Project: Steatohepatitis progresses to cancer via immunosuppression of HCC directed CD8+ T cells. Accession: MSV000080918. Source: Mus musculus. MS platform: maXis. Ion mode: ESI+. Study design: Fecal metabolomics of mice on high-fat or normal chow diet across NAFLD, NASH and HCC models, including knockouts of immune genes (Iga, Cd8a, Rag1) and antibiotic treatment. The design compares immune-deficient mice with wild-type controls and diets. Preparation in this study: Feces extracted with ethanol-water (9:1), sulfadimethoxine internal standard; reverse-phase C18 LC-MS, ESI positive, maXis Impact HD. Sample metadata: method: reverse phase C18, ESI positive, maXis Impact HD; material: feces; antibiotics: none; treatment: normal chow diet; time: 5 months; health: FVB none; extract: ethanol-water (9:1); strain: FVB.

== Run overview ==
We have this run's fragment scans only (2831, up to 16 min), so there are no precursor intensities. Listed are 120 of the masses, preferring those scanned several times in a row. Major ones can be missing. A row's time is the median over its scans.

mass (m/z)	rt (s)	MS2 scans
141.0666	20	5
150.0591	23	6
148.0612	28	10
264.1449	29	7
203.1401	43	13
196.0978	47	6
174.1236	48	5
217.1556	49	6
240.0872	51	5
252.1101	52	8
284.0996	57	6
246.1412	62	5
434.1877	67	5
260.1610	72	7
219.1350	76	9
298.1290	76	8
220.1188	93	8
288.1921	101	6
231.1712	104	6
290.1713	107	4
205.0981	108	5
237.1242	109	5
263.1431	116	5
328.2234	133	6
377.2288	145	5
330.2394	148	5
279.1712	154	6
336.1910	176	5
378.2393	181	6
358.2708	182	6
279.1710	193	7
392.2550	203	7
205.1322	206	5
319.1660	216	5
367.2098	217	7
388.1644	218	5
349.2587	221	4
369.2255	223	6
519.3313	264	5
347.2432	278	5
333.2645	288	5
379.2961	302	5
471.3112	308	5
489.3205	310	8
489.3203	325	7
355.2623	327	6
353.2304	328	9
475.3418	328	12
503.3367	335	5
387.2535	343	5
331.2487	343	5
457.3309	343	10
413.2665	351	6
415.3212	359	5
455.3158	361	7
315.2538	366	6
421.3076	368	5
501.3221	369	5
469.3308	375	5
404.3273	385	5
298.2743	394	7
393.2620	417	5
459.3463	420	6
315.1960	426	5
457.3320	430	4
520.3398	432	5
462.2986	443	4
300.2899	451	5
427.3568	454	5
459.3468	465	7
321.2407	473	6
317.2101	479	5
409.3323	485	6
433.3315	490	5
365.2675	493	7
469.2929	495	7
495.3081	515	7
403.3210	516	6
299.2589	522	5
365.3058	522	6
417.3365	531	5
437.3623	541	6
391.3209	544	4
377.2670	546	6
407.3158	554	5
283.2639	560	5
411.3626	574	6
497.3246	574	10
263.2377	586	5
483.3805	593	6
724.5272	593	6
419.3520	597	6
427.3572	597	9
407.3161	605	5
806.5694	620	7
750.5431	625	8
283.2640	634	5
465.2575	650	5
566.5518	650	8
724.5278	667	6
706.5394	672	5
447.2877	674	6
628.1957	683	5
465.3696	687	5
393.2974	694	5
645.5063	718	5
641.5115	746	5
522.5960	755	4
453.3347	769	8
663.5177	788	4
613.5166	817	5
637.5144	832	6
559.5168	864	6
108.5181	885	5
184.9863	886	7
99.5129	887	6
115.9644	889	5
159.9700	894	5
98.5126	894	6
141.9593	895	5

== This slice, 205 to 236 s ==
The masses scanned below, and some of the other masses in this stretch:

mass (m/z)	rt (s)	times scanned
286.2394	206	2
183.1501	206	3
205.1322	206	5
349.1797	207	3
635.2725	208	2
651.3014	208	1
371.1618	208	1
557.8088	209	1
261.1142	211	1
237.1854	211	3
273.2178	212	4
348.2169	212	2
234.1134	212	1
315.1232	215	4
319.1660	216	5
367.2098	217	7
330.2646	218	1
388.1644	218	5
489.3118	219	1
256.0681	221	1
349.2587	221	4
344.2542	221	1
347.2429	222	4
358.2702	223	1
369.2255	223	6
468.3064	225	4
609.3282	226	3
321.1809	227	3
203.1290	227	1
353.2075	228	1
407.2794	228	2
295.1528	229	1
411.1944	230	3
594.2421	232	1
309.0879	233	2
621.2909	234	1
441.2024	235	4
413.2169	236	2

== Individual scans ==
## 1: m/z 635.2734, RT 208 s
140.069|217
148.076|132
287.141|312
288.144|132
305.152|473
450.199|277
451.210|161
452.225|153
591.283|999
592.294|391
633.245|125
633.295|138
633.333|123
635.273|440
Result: Best ion formula, uncertain: C33H39N4O9+.
Peak assignments:
- 148.076 C9H10NO+
- 287.141 C16H19N2O3+
- 305.152 C16H21N2O4+
- 450.199 C22H30N2O8+•
- 451.210 C22H31N2O8+
- 452.225 C30H30NO3+
- 591.283 C32H39N4O7+
- 635.273 C33H39N4O9+ (precursor)

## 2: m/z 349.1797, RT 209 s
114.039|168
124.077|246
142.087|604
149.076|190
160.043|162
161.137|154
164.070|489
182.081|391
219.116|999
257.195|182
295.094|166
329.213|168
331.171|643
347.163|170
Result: Best ion formula, uncertain: C15H29N2O5S+.

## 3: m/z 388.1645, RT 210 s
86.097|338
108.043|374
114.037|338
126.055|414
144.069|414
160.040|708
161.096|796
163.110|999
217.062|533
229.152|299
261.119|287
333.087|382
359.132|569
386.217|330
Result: Fragments with one fitting formula: 86.097 C5H12N+. No formula scored well. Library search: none.

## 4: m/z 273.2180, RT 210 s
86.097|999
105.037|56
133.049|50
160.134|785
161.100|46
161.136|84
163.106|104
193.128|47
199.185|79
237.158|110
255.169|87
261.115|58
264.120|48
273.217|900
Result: Likely formula C14H28N2O3 ([M+H]+, ion C14H29N2O3+).
Peak assignments:
- 86.097 C5H12N+
- 160.134 C8H18NO2+
- 273.217 C14H29N2O3+ (precursor)

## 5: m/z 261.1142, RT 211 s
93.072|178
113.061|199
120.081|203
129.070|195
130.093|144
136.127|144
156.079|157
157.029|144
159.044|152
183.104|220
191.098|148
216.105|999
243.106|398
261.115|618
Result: Fragments with one fitting formula: 129.070 C10H9+, 120.081 C8H10N+, 113.061 C6H9O2+. No formula scored well. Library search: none.

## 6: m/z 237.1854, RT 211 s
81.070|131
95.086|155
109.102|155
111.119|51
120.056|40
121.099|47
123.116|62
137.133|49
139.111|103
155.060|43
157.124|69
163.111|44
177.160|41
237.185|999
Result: Fragments with one fitting formula: 137.133 C10H17+, 109.102 C8H13+, 95.086 C7H11+, 81.070 C6H9+. No formula scored well. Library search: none.

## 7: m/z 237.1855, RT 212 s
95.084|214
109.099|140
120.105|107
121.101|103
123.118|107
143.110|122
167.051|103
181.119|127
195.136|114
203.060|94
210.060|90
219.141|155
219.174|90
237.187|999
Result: Ion formula C15H25O2+; adduct and structure open.

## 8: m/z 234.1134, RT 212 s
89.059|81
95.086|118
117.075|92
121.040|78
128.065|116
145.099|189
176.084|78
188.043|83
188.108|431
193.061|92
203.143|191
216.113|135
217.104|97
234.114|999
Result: Likely formula C13H15NO3 ([M+H]+, ion C13H16NO3+).

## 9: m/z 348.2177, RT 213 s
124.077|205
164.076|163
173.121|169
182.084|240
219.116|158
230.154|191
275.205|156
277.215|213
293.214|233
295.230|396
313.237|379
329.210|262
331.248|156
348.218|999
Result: Best ion formula, uncertain: C20H30NO4+.

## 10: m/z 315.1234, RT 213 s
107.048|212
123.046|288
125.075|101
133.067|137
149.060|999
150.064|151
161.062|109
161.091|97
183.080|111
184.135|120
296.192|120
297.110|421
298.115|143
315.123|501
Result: Ion formula C18H19O5+; adduct and structure open.

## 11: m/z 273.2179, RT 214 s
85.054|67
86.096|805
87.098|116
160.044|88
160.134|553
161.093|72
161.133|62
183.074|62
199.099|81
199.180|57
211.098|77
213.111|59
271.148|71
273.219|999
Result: Best ion formula, uncertain: C14H29N2O3+. Class: Carboxylic acids and derivatives.
Peak assignments:
- 86.096 C5H12N+
- 160.134 C8H18NO2+
- 161.093 C6H13N2O3+
- 161.133 C12H17+
- 273.219 C14H29N2O3+ (precursor)

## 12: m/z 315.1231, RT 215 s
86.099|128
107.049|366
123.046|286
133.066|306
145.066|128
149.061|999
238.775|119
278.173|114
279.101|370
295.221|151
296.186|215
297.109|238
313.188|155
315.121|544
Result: No formula scored well. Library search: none.

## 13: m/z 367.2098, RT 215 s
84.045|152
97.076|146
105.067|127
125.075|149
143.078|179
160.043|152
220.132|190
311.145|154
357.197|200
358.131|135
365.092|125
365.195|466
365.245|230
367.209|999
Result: Fragments with one fitting formula: 97.076 C5H9N2+, 84.045 C4H6NO+. No formula scored well. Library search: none.

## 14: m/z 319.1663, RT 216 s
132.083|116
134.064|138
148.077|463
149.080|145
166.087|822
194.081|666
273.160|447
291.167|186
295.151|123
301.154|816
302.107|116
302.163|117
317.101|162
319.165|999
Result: Likely formula C17H22N2O4 ([M+H]+, ion C17H23N2O4+). A better scan would help confirm this.
Peak assignments:
- 148.077 C9H10NO+
- 166.087 C9H12NO2+
- 194.081 C10H12NO3+
- 273.160 C16H21N2O2+
- 302.163 C17H22N2O3+•
- 319.165 C17H23N2O4+ (precursor)
Possible structures for C17H22N2O4 [M+H]+ (probability):
- CCc1c(Cc2[nH]c(C(=O)O)c(C)c2CC)[nH]c(C(=O)O)c1C (11%)
- none of these (89%)

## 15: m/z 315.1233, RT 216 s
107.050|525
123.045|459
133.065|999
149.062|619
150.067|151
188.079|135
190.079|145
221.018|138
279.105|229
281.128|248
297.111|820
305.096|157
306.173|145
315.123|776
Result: Fragments with one fitting formula: 107.050 C7H7O+. No formula scored well. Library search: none.

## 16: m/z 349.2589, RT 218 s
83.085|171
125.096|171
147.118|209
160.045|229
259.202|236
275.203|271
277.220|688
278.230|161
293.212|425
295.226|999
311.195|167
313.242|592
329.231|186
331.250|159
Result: Likely formula C18H36O6 ([M+H]+, ion C18H37O6+).

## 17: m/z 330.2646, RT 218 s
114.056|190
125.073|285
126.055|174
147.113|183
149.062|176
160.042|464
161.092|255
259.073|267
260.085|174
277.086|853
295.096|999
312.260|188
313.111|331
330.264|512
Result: Best ion formula, uncertain: C18H36NO4+. Much of the strong signal is not assigned to this ion.

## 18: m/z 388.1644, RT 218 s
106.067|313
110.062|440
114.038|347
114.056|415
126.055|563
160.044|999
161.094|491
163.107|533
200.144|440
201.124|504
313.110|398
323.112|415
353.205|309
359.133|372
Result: Fragments with one fitting formula: 114.056 C5H8NO2+. No formula scored well. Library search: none.

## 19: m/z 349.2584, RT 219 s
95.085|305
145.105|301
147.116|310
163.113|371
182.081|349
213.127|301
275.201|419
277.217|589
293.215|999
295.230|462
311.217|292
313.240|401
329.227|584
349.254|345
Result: Best ion formula, uncertain: C18H37O6+. A better scan would help confirm this. Much of the strong signal is not assigned to this ion.

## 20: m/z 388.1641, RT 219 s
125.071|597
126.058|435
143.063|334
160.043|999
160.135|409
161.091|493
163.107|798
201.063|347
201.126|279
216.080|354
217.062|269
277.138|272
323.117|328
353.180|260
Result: No formula scored well. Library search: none.

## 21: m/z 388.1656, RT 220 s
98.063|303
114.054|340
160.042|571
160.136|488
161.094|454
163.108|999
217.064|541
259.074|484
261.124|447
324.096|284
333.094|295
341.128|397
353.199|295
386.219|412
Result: Fragments with one fitting formula: 163.108 C6H15N2O3+. No formula scored well. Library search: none.

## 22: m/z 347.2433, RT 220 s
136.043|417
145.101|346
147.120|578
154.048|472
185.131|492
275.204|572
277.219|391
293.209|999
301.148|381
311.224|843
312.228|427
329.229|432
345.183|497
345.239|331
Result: Neutral losses: 2 H2O to 311.224. Fragments with one fitting formula: 145.101 C11H13+. No formula scored well. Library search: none.

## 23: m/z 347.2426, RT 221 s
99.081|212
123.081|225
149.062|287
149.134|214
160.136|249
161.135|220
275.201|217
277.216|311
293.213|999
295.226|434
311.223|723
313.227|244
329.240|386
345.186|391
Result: Neutral losses: 2 H2O to 311.223, 3 H2O to 293.213. Fragments with one fitting formula: 149.134 C11H17+. No formula scored well. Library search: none.

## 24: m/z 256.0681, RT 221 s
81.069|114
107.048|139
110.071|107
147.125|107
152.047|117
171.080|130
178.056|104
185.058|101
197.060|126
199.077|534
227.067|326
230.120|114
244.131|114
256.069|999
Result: Fragments with one fitting formula: 110.071 C5H8N3+. No formula scored well. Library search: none.

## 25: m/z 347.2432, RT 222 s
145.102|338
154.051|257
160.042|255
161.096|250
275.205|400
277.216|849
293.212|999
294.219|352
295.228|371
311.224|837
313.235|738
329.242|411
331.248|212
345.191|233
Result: Likely formula C18H34O6 ([M+H]+, ion C18H35O6+).

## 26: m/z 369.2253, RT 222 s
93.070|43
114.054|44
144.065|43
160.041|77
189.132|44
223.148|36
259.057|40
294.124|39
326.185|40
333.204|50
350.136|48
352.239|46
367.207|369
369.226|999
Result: Elutes with scan 25, and the two masses fit one molecule, C18H34O6, as [M+H]+ there and [M+Na]+ here. From this scan alone: Neutral losses: 2 H2O to 333.204. Fragments with one fitting formula: 93.070 C7H9+. No formula scored well. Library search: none.

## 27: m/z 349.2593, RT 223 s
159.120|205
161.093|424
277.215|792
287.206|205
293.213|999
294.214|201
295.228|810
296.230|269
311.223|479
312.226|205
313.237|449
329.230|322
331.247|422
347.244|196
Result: Likely formula C18H36O6 ([M+H]+, ion C18H37O6+).

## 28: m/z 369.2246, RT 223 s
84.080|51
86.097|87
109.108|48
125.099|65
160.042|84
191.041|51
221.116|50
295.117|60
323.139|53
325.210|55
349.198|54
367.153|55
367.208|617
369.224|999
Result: Elutes with scan 25, and the two masses fit one molecule, C18H34O6, as [M+H]+ there and [M+Na]+ here. Without that clue: Fragments with one fitting formula: 86.097 C5H12N+, 84.080 C5H10N+. No formula scored well. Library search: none.

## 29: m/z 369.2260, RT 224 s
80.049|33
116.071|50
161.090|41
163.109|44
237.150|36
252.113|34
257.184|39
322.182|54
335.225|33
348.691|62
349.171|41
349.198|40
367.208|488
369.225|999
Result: Elutes with scan 25, and together they fit one molecule, C18H34O6, as [M+H]+ there and [M+Na]+ here. From this scan alone: Fragments with one fitting formula: 116.071 C5H10NO2+, 80.049 C5H6N+. No formula scored well. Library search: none.

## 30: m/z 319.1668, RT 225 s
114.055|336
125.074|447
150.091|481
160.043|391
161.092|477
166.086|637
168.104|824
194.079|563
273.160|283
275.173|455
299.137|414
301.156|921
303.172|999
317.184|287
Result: Neutral losses: H2O to 301.156. Fragments with one fitting formula: 161.092 C6H13N2O3+, 114.055 C5H8NO2+. No formula scored well. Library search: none.

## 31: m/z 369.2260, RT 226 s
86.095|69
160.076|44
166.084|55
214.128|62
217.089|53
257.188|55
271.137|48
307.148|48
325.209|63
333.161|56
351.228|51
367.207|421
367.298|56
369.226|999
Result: Elutes with scan 25, and together they fit one molecule, C18H34O6, as [M+H]+ there and [M+Na]+ here. Without that clue: No formula scored well. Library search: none.

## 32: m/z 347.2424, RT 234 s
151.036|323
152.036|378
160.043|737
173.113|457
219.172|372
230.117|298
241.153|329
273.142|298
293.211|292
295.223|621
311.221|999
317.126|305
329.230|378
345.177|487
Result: Neutral losses: 3 H2O to 293.211. No formula scored well. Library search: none.

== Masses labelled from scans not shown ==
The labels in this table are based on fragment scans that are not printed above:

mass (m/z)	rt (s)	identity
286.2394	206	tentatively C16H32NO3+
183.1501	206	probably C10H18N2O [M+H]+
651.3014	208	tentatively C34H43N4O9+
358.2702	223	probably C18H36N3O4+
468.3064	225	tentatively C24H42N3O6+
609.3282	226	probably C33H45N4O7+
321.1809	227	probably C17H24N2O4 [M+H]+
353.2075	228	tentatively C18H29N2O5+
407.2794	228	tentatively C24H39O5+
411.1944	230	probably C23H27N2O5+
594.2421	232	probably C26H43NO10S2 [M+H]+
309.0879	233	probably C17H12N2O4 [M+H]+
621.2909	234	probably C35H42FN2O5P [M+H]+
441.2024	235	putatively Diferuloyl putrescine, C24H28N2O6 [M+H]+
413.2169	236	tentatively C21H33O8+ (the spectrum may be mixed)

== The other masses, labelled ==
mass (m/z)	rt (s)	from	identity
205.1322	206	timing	probably [M+Na]+ of the molecule that gives 183.1501 (C10H18N2O)
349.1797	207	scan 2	tentatively C15H29N2O5S+
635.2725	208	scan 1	tentatively C33H39N4O9+
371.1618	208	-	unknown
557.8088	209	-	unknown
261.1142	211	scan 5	unknown
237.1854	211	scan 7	probably C15H25O2+
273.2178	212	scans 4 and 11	probably C14H28N2O3 [M+H]+
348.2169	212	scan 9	tentatively C20H30NO4+
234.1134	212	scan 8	probably C13H15NO3 [M+H]+
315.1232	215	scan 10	probably C18H19O5+
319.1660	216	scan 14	probably C17H22N2O4 [M+H]+
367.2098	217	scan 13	unknown
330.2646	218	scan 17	tentatively C18H36NO4+ (the spectrum may be mixed)
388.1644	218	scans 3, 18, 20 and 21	unknown
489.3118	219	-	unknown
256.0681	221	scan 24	unknown
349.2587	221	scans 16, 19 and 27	probably C18H36O6 [M+H]+
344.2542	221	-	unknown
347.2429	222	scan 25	probably C18H34O6 [M+H]+
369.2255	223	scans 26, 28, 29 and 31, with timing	probably [M+Na]+ of the molecule that gives 347.2429 (C18H34O6)
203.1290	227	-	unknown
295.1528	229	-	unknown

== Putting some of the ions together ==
- At 206 s, 2 masses probably come from one molecule, C10H18N2O: 183.1501 [M+H]+ and 205.1322 [M+Na]+.
- At 222 s, 2 masses probably come from one molecule, C18H34O6: 347.2429 [M+H]+ and 369.2255 [M+Na]+.